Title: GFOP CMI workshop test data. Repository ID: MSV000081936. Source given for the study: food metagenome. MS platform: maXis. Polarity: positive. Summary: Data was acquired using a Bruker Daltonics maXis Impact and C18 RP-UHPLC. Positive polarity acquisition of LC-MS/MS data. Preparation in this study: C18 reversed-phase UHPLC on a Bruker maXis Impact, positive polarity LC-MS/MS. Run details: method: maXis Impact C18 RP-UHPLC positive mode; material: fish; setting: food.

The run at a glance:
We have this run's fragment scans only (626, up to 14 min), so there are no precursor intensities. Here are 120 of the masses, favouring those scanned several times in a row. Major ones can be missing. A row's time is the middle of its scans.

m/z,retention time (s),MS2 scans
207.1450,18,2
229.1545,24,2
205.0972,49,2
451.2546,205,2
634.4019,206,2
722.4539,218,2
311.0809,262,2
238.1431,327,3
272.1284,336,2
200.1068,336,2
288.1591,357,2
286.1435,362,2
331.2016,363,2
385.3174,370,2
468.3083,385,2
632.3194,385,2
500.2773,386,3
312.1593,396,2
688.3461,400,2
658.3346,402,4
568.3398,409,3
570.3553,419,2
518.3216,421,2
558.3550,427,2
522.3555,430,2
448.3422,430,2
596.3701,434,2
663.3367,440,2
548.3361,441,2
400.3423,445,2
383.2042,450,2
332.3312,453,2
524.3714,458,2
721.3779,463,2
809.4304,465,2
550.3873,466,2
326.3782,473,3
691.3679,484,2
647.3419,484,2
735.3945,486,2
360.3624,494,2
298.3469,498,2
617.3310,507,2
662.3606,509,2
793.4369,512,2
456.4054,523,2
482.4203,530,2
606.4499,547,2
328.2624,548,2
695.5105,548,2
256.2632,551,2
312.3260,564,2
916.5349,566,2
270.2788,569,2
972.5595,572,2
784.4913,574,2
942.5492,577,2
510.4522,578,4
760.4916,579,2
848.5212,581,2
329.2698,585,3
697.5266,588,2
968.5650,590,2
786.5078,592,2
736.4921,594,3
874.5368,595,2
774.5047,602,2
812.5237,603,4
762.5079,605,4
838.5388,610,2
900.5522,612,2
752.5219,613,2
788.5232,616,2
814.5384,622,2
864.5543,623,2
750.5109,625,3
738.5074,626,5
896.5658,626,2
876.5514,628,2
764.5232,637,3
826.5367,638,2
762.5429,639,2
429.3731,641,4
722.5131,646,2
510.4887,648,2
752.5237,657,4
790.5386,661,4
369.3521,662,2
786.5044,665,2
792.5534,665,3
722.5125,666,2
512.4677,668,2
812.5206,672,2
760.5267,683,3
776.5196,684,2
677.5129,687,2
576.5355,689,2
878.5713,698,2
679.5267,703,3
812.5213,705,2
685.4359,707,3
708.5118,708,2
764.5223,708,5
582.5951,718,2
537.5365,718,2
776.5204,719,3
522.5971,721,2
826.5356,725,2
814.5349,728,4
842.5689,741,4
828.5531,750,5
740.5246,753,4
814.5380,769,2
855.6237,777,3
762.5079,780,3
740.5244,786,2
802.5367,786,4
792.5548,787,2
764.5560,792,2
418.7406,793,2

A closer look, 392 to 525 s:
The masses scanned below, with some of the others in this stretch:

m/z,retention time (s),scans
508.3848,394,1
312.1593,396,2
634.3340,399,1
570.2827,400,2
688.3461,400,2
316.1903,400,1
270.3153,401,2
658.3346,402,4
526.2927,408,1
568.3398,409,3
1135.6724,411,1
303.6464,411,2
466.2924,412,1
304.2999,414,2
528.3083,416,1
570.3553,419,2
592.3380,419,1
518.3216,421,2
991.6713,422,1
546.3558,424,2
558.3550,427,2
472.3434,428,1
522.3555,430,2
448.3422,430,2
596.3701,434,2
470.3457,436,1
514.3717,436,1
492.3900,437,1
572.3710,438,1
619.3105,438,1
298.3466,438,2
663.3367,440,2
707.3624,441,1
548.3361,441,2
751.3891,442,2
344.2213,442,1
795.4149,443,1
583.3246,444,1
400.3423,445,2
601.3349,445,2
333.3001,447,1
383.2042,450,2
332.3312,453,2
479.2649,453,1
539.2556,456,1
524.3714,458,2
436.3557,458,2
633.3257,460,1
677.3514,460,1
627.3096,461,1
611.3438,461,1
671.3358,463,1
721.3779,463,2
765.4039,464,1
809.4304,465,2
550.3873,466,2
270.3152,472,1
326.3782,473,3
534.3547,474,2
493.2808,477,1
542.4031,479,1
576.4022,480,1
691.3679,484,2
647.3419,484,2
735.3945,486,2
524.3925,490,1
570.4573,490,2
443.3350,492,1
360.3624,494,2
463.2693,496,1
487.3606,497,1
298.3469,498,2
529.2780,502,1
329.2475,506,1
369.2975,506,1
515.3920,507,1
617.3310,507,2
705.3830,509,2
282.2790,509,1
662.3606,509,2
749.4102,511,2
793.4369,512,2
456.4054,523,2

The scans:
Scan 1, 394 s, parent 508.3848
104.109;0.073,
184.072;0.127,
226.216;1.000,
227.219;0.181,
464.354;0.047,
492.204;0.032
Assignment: Ranked ion formulas (unconfirmed): C26H54NO8+ 0.22.

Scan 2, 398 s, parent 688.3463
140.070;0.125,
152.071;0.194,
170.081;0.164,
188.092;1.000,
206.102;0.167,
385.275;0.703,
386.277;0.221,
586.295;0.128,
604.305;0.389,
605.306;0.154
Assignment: Tentatively CCC=CCC=CCC=CCC=CCC=CCC=CCCC(=O)OC(CO)COP(=O)(O)OCCNCC1(O)OCC(O)C(O)C1O or a related isomer (C33H54NO12P, [M+H]+). Confidence 0.51.
Chance of each structure for C33H54NO12P [M+H]+: 0.37 CCC=CCC=CCC=CCC=CCC=CCC=CCCC(=O)OC(CO)COP(=O)(O)OCCNCC1(O)OCC(O)C(O)C1O; 0.33 CCC=CCC=CCC=CCC=CCC=CCC=CCCC(=O)OCC(O)COP(=O)(O)OCCNCC1(O)OCC(O)C(O)C1O; 0.30 other
Fragment ions: 140.070 = C7H10NO2+; 152.071 = C8H10NO2+; 170.081 = C8H12NO3+; 188.092 = C8H14NO4+; 206.102 = C8H16NO5+; 385.275 = C25H37O3+; 586.295 = C32H45NO7P+; 604.305 = C32H47NO8P+

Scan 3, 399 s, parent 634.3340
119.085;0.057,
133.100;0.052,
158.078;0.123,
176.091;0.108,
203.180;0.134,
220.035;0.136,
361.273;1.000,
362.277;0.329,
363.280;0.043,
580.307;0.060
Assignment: Ion formula probably C30H53NO11P+. Confidence 0.54.
Fragment ions: 119.085 = C9H11+; 133.100 = C10H13+; 176.091 = C7H14NO4+; 203.180 = C15H23+; 361.273 = C23H37O3+

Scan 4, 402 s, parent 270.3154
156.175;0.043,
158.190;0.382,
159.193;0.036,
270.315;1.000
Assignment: Likely Dimethyldioctylammonium, CCCCCCCC[N+](C)(C)CCCCCCCC (C18H40N, [M]+). Confidence 0.83. Likely class: Organonitrogen compounds.
Chance of each structure for C18H40N [M]+: 0.83 Dimethyldioctylammonium, CCCCCCCC[N+](C)(C)CCCCCCCC; 0.17 other
Fragment ions: 156.175 = C10H22N+; 158.190 = C10H24N+; 270.315 = C18H40N+ (precursor)

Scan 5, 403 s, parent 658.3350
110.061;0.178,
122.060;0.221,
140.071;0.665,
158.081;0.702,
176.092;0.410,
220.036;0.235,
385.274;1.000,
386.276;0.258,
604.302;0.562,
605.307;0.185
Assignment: Precursor loses 3 H2O to 604.302. Small ions: 140.071 C7H10NO2+, 122.060 C7H8NO+, 110.061 C6H8NO+.

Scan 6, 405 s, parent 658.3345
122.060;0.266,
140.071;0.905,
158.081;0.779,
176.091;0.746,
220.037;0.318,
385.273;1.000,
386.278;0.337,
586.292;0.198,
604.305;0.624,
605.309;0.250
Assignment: Precursor loses 3 H2O to 604.305. Small ions: 158.081 C7H12NO3+, 140.071 C7H10NO2+, 122.060 C7H8NO+.

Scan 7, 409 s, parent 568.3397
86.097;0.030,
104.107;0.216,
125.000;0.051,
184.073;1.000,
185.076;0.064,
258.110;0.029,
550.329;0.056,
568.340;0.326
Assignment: [M+H]+ of LPC 22:6, C30H50NO7P (rule-based lipid annotation).
Fragment ions: 104.107 = C5H14NO+; 125.000 = C2H6O4P+; 550.329 = C30H49NO6P+ loss of H2O; 568.340 = C30H51NO7P+ (precursor)

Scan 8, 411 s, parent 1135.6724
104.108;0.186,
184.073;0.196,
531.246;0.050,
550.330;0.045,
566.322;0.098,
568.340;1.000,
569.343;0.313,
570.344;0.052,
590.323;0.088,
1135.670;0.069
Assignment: Comes out with scan 7, and the two masses fit one molecule, C30H50NO7P, as [M+H]+ there and [2M+H]+ here. So this ion is probably C60H101N2O14P2+.

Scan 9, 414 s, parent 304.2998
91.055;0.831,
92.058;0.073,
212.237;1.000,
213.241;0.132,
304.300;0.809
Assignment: Tentatively Benzododecinium, CCCCCCCCCCCC[N+](C)(C)Cc1ccccc1 or a related isomer (C21H38N, [M]+). The call may need more than this one scan. Confidence 0.56.
Fragment ions: 91.055 = C7H7+; 212.237 = C14H30N+ loss of C7H8; 304.300 = C21H38N+ (precursor)

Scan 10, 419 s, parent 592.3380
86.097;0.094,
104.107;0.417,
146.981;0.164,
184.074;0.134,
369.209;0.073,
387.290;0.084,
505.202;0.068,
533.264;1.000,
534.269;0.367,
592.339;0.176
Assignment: Tentatively the lipid LPC 22:5 (C30H52NO7P, [M+Na]+). Confidence 0.54.
Fragment ions: 86.097 = C5H12N+; 104.107 = C5H14NO+; 387.290 = C25H39O3+; 533.264 = C27H43NaO7P+ loss of C3H9N; 592.339 = C30H52NNaO7P+ (precursor)

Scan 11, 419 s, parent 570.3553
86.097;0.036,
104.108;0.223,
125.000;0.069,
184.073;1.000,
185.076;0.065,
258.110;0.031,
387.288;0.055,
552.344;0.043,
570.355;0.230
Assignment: Appears at about the same time as scan 10, and the two masses fit one molecule, C30H52NO7P, as [M+Na]+ there and [M+H]+ here. LPC 22:5, C30H52NO7P, [M+H]+; lysophosphatidylcholine by its class-specific fragments.
Fragment ions: 104.108 = C5H14NO+; 125.000 = C2H6O4P+; 387.288 = C25H39O3+; 552.344 = C30H51NO6P+ loss of H2O; 570.355 = C30H53NO7P+ (precursor)

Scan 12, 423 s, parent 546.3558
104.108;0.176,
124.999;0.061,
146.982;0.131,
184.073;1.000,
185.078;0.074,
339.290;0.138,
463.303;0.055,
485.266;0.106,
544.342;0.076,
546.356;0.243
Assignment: Probably LPC 20:3, C28H52NO7P, as [M+H]+. Confidence 0.71.
Fragment ions: 104.108 = C5H14NO+; 124.999 = C2H6O4P+; 339.290 = C21H39O3+; 546.356 = C28H53NO7P+ (precursor)

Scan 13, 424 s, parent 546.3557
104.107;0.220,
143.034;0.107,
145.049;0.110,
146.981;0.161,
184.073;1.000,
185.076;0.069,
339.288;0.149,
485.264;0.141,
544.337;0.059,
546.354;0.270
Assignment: Probably LPC 20:3, C28H52NO7P, as [M+H]+. Confidence 0.70.
Fragment ions: 104.107 = C5H14NO+; 143.034 = C6H7O4+; 546.354 = C28H53NO7P+ (precursor)

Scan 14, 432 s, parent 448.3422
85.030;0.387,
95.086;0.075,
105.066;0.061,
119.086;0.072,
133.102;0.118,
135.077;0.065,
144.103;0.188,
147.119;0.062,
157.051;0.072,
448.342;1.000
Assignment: The ion is C27H46NO4+. This scan alone may not settle the call.

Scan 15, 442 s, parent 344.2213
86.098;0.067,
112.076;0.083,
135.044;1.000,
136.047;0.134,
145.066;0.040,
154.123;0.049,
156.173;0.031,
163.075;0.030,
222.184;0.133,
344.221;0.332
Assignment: Ranked ion formulas (unconfirmed): C21H30NO3+ 0.53. Top candidate: [M+H]+ of C21H29NO3. Assuming C21H30NO3+: assigned product ions: 154.123 C9H16NO+, 135.044 C8H7O2+, 112.076 C6H10NO+. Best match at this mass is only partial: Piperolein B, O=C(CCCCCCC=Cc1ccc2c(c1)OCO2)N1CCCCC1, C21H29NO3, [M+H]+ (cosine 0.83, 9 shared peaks).

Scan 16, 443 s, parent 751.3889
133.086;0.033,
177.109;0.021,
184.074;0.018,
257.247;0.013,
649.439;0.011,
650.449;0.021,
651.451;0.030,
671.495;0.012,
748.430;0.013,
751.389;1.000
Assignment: Small ions: 133.086 C6H13O3+. Commonly read as 133.086 (polyethylene glycol unit), though other structures fit.

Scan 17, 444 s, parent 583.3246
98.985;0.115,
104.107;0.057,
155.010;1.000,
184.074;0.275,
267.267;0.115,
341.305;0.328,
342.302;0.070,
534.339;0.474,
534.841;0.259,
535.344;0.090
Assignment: Probably LPI 18:0, C27H53O12P, as [M+H-H2O]+. Confidence 0.74.
Fragment ions: 98.985 = H4O4P+; 155.010 = C3H8O5P+; 341.305 = C21H41O3+

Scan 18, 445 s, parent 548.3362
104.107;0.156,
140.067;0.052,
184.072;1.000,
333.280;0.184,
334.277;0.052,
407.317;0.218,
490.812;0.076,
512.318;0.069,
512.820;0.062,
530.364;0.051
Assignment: Ion formula probably C27H51NO8P+. This scan alone may not settle the call.

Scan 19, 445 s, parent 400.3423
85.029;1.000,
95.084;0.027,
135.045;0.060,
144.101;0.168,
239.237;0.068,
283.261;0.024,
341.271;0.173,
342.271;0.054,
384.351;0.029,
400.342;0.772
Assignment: The ion is C23H46NO4+. Confidence 0.98. Likely class: Fatty Acyls. This scan alone may not settle the call.
Fragment ions: 85.029 = C4H5O2+; 135.045 = C8H7O2+; 239.237 = C16H31O+; 400.342 = C23H46NO4+ (precursor)

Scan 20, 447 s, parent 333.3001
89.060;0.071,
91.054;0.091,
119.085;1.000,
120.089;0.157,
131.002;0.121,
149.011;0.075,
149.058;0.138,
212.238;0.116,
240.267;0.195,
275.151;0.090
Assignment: Small ions: 119.085 C9H11+, 91.054 C7H7+, 89.060 C4H9O2+. Ranked ion formulas (unconfirmed): C19H41O4+ 0.34.

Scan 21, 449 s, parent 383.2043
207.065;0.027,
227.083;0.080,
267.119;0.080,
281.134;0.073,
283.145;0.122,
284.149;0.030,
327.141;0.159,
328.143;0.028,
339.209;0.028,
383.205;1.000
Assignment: Tentatively Tributyl citrate, CCCCOC(=O)CC(O)(CC(=O)OCCCC)C(=O)OCCCC or a related isomer (C18H32O7, [M+Na]+).

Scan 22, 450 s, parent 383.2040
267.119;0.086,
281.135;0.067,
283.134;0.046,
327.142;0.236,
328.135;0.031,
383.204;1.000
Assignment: Tentatively Tributyl citrate, CCCCOC(=O)CC(O)(CC(=O)OCCCC)C(=O)OCCCC (C18H32O7, [M+Na]+). Confidence 0.66. Likely class: Carboxylic acids and derivatives.
Chance of each structure for C18H32O7 [M+Na]+: 0.66 Tributyl citrate, CCCCOC(=O)CC(O)(CC(=O)OCCCC)C(=O)OCCCC; 0.10 tris(2-methylpropyl) 2-hydroxypropane-1,2,3-tricarboxylate, CC(C)COC(=O)CC(O)(CC(=O)OCC(C)C)C(=O)OCC(C)C; 0.24 other
Fragment ions: 327.142 = C14H24NaO7+ loss of C4H8; 383.204 = C18H32NaO7+ (precursor)

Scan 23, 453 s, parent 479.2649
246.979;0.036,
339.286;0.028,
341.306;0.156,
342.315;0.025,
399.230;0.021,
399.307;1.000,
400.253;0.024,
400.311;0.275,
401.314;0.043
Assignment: Likely CCCCCCCCCCCCCOCCOCCOCCOCCOS(=O)(=O)O or a close isomer (C21H44O8S, [M+Na]+). Confidence 0.76. Likely class: Organic sulfuric acids and derivatives.
Fragment ions: 399.307 = C21H44NaO5+ loss of SO3

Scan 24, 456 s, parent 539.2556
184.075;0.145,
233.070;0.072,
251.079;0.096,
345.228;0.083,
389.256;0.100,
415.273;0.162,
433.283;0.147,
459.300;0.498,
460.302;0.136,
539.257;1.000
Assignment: Precursor loses SO3 to 459.300.

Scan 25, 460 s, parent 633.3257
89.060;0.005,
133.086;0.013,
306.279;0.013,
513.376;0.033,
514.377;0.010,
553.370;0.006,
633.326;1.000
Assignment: Precursor loses SO3 to 553.370. Small ions: 133.086 C6H13O3+, 89.060 C4H9O2+. Commonly read as 133.086 (polyethylene glycol unit), 89.060 (polyethylene glycol unit), though other structures fit.

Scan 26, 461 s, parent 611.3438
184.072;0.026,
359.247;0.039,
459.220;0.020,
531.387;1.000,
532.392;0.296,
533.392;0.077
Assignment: Tentatively CCCCCCCCCCCCCOCCOCCOCCOCCOCCOCCOCCOS(=O)(=O)O or a related isomer (C27H56O11S, [M+Na]+). Confidence 0.60.
Fragment ions: 531.387 = C27H56NaO8+ loss of SO3

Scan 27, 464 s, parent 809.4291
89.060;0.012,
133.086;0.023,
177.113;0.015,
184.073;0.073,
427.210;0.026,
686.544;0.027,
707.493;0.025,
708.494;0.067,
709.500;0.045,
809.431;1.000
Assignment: Small ions: 133.086 C6H13O3+, 89.060 C4H9O2+. Commonly read as 133.086 (polyethylene glycol unit), 89.060 (polyethylene glycol unit), though other structures fit.

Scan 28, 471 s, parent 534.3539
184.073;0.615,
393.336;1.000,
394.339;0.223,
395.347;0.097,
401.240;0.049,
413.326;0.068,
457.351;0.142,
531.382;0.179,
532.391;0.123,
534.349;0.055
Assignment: Ion formula probably C27H53NO7P+. This scan alone may not settle the call. Confidence 0.73.
Fragment ions: 393.336 = C25H45O3+

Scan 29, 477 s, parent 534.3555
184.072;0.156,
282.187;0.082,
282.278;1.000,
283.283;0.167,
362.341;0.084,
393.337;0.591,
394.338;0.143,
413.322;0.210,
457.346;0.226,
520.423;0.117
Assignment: Ion formula probably C27H53NO7P+.

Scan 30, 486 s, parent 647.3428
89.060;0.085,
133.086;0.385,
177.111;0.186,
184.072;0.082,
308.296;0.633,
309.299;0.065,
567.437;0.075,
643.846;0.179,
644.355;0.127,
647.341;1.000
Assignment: Small ions: 133.086 C6H13O3+, 89.060 C4H9O2+. Commonly read as 133.086 (polyethylene glycol unit), though other structures fit.

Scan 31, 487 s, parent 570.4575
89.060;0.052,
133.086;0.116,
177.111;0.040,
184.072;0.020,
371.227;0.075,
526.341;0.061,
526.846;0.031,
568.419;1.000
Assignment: The ion is C29H64NO9+. This scan alone may not settle the call. Much of the strong signal is not assigned to this ion.

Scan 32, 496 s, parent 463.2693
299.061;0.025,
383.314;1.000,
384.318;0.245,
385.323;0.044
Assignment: Likely 2-[2-(2-pentadecoxyethoxy)ethoxy]ethyl hydrogen sulfate, CCCCCCCCCCCCCCCOCCOCCOCCOS(=O)(=O)O or a close isomer (C21H44O7S, [M+Na]+). Confidence 0.71. Likely class: Organic sulfuric acids and derivatives.
Fragment ions: 383.314 = C21H44NaO4+ loss of SO3

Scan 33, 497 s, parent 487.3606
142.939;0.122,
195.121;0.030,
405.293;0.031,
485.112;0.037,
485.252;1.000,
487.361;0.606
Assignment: Ion formula probably C25H52NaO7+. Another ion of the same compound would help confirm this. Much of the strong signal is not assigned to this ion.

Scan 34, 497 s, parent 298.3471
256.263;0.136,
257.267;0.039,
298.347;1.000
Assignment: Ion formula probably C20H44N+.

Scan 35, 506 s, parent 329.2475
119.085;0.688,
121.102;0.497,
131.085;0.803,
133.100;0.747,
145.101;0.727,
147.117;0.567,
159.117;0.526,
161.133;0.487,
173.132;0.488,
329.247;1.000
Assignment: The ion is C22H33O2+. Confidence 1.00. Likely class: Fatty Acyls.
Fragment ions: 119.085 = C9H11+; 121.102 = C9H13+; 133.100 = C10H13+; 145.101 = C11H13+; 147.117 = C11H15+; 159.117 = C12H15+; 161.133 = C12H17+; 173.132 = C13H17+; 329.247 = C22H33O2+ (precursor)

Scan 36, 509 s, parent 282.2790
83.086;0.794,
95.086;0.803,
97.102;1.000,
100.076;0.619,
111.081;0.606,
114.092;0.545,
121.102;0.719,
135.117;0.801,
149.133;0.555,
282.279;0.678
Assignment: Tentatively the lipid FA 18:1 amide (C18H35NO, [M+H]+). Confidence 0.51.
Fragment ions: 83.086 = C6H11+; 95.086 = C7H11+; 97.102 = C7H13+; 100.076 = C5H10NO+; 111.081 = C7H11O+; 114.092 = C6H12NO+; 121.102 = C9H13+; 135.117 = C10H15+; 149.133 = C11H17+; 282.279 = C18H36NO+ (precursor)

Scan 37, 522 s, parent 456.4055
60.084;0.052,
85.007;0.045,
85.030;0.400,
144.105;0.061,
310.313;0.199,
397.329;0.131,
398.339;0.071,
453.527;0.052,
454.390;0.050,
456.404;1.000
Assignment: The ion is C27H54NO4+. This scan alone may not settle the call.

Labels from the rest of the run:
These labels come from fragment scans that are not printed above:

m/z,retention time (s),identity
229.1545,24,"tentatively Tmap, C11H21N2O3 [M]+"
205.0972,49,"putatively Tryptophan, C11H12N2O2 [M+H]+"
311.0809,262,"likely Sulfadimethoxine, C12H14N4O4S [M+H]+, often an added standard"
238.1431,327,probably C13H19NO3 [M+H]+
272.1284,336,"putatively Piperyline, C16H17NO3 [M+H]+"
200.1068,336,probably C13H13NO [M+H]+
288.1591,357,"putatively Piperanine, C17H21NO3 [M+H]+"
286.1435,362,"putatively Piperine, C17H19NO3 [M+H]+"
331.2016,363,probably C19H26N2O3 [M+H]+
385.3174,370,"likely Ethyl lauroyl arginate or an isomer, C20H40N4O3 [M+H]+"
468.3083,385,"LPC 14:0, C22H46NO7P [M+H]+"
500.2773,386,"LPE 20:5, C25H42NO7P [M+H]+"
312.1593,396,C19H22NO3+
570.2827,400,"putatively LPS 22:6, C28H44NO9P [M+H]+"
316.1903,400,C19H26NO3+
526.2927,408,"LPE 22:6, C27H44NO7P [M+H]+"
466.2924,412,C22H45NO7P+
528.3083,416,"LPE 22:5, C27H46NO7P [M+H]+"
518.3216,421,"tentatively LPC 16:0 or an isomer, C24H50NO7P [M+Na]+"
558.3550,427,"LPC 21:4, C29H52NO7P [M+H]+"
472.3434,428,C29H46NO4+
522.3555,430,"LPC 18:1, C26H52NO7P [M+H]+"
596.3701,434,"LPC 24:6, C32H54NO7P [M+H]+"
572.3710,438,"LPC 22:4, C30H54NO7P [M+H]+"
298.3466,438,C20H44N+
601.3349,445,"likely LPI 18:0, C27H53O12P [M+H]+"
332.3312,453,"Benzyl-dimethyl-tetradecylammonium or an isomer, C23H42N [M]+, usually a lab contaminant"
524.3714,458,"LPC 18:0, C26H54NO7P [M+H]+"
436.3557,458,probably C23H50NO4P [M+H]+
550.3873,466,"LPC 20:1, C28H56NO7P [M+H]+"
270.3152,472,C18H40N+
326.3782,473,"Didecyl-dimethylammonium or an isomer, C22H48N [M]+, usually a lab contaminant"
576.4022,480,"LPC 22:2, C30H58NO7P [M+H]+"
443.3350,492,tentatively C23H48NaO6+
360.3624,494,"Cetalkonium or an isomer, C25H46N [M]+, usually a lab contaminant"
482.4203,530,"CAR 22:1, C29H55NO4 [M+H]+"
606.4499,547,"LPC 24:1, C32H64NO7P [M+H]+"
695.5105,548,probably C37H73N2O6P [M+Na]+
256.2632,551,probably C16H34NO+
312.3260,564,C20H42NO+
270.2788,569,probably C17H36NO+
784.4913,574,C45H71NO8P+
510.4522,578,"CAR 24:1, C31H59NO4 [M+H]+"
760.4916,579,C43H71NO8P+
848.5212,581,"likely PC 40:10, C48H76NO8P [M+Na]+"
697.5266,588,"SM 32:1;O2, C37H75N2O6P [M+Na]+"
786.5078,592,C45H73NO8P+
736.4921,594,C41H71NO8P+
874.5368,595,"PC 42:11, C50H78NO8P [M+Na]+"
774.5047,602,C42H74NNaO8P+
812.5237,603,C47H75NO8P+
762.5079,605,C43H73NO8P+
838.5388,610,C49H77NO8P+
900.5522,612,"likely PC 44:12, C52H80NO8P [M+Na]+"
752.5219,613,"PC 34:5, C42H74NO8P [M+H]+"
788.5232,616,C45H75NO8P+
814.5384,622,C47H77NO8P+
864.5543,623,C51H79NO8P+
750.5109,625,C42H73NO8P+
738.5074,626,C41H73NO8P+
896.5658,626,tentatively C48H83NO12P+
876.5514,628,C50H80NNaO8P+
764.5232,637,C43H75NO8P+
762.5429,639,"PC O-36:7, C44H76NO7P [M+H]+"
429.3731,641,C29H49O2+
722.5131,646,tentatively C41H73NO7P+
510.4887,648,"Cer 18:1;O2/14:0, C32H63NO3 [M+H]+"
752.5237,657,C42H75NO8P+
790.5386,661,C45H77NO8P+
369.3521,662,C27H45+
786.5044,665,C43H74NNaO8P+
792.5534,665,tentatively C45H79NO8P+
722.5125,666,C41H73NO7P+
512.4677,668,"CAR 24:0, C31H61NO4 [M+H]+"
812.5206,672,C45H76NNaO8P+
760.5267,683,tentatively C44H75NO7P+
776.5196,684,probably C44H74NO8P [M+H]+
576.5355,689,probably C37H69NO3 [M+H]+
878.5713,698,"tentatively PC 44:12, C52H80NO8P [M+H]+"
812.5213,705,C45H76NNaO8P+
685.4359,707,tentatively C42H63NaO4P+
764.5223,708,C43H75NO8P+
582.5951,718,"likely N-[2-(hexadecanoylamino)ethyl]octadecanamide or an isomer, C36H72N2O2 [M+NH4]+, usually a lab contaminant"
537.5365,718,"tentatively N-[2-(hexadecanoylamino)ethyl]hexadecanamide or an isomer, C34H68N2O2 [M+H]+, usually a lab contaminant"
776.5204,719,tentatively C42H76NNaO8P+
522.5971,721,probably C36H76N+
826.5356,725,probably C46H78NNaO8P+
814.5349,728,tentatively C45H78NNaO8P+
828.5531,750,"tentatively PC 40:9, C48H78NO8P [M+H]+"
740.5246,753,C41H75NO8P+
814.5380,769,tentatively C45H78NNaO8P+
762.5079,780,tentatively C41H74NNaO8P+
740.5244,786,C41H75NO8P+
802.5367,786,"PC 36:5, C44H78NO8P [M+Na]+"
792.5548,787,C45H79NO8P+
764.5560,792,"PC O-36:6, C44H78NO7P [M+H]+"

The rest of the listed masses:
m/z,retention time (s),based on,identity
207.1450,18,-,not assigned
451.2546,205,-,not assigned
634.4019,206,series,"likely a PEG-type polymer or detergent, in a series 44.026 Da apart in neutral mass"
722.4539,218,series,"likely a PEG-type polymer or detergent, in a series 44.026 Da apart in neutral mass"
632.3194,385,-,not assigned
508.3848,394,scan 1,not assigned
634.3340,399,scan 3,tentatively C30H53NO11P+
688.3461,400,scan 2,"tentatively CCC=CCC=CCC=CCC=CCC=CCC=CCCC(=O)OC(CO)COP(=O)(O)OCCNCC1(O)OCC(O)C(O)C1O or an isomer, C33H54NO12P [M+H]+"
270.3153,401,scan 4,"likely Dimethyldioctylammonium, C18H40N [M]+, usually a lab contaminant"
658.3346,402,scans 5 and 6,not assigned
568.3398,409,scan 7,"LPC 22:6, C30H50NO7P [M+H]+"
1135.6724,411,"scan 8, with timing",probably [2M+H]+ of the molecule that gives 568.3398 (LPC 22:6)
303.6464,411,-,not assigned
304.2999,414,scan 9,"tentatively Benzododecinium or an isomer, C21H38N [M]+, usually a lab contaminant"
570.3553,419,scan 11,"LPC 22:5, C30H52NO7P [M+H]+"
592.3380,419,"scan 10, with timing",probably [M+Na]+ of the molecule that gives 570.3553 (LPC 22:5)
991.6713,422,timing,probably [2M+H]+ of the molecule that gives 518.3216 (tentatively LPC 16:0 or an isomer)
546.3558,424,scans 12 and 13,"likely LPC 20:3, C28H52NO7P [M+H]+"
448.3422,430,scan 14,probably C27H46NO4+
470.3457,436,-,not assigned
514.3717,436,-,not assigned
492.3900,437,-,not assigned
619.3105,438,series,"likely a PEG-type polymer or detergent, in a series 44.026 Da apart in neutral mass"
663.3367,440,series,"likely a PEG-type polymer or detergent, in a series 44.026 Da apart in neutral mass"
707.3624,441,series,"likely a PEG-type polymer or detergent, in a series 44.026 Da apart in neutral mass"
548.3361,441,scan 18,tentatively C27H51NO8P+
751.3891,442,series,"likely a PEG-type polymer or detergent, in a series 44.026 Da apart in neutral mass"
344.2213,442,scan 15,not assigned
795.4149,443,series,"likely a PEG-type polymer or detergent, in a series 44.026 Da apart in neutral mass"
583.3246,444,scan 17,"likely LPI 18:0, C27H53O12P [M+H-H2O]+"
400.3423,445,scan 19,probably C23H46NO4+
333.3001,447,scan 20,not assigned
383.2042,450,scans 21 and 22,"tentatively Tributyl citrate or an isomer, C18H32O7 [M+Na]+, usually a lab contaminant"
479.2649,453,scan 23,"likely CCCCCCCCCCCCCOCCOCCOCCOCCOS(=O)(=O)O or an isomer, C21H44O8S [M+Na]+, usually a lab contaminant"
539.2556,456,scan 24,not assigned
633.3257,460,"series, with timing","probably [M+2Na-H]+ of the molecule that gives 611.3438 (C27H56O11S), usually a lab contaminant"
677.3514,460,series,"likely a PEG-type polymer or detergent, in a series 44.026 Da apart in neutral mass"
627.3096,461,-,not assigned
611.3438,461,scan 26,"tentatively CCCCCCCCCCCCCOCCOCCOCCOCCOCCOCCOCCOS(=O)(=O)O or an isomer, C27H56O11S [M+Na]+, usually a lab contaminant"
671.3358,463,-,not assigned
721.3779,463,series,"likely a PEG-type polymer or detergent, in a series 44.026 Da apart in neutral mass"
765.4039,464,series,"likely a PEG-type polymer or detergent, in a series 44.026 Da apart in neutral mass"
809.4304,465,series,"likely a PEG-type polymer or detergent, in a series 44.026 Da apart in neutral mass"
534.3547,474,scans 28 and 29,tentatively C27H53NO7P+
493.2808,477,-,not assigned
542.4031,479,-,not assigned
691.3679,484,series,"likely a PEG-type polymer or detergent, in a series 44.026 Da apart in neutral mass"
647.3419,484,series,"likely a PEG-type polymer or detergent, in a series 44.026 Da apart in neutral mass"
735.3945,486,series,"likely a PEG-type polymer or detergent, in a series 44.026 Da apart in neutral mass"
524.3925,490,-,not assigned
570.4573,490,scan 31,probably C29H64NO9+ (the spectrum may be mixed)
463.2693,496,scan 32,"likely 2-[2-(2-pentadecoxyethoxy)ethoxy]ethyl hydrogen sulfate or an isomer, C21H44O7S [M+Na]+, usually a lab contaminant"
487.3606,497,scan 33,tentatively C25H52NaO7+ (the spectrum may be mixed)
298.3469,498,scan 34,tentatively C20H44N+
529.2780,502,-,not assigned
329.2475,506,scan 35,C22H33O2+
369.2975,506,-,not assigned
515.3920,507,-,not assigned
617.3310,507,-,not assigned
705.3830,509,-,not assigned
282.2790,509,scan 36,"tentatively FA 18:1 amide, C18H35NO [M+H]+, usually a lab contaminant"
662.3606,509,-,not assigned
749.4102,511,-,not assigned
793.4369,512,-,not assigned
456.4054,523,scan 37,probably C27H54NO4+
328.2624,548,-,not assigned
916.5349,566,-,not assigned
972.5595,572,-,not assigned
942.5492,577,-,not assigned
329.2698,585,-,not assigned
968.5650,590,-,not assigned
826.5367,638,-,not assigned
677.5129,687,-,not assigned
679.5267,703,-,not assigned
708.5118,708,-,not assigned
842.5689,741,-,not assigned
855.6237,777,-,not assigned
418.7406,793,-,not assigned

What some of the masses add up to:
- At 409 s, 2 masses probably come from one molecule, LPC 22:6 (C30H50NO7P): 568.3398 [M+H]+ and 1135.6724 [2M+H]+.
- At 419 s, 2 masses probably come from one molecule, LPC 22:5 (C30H52NO7P): 570.3553 [M+H]+ and 592.3380 [M+Na]+.
- At 421 s, 2 masses probably come from one molecule, tentatively LPC 16:0 or an isomer (C24H50NO7P): 518.3216 [M+Na]+ and 991.6713 [2M+H]+.
- At 461 s, 2 masses probably come from one molecule, tentatively CCCCCCCCCCCCCOCCOCCOCCOCCOCCOCCOCCOS(=O)(=O)O or an isomer (C27H56O11S), usually a lab contaminant: 611.3438 [M+Na]+ and 633.3257 [M+2Na-H]+.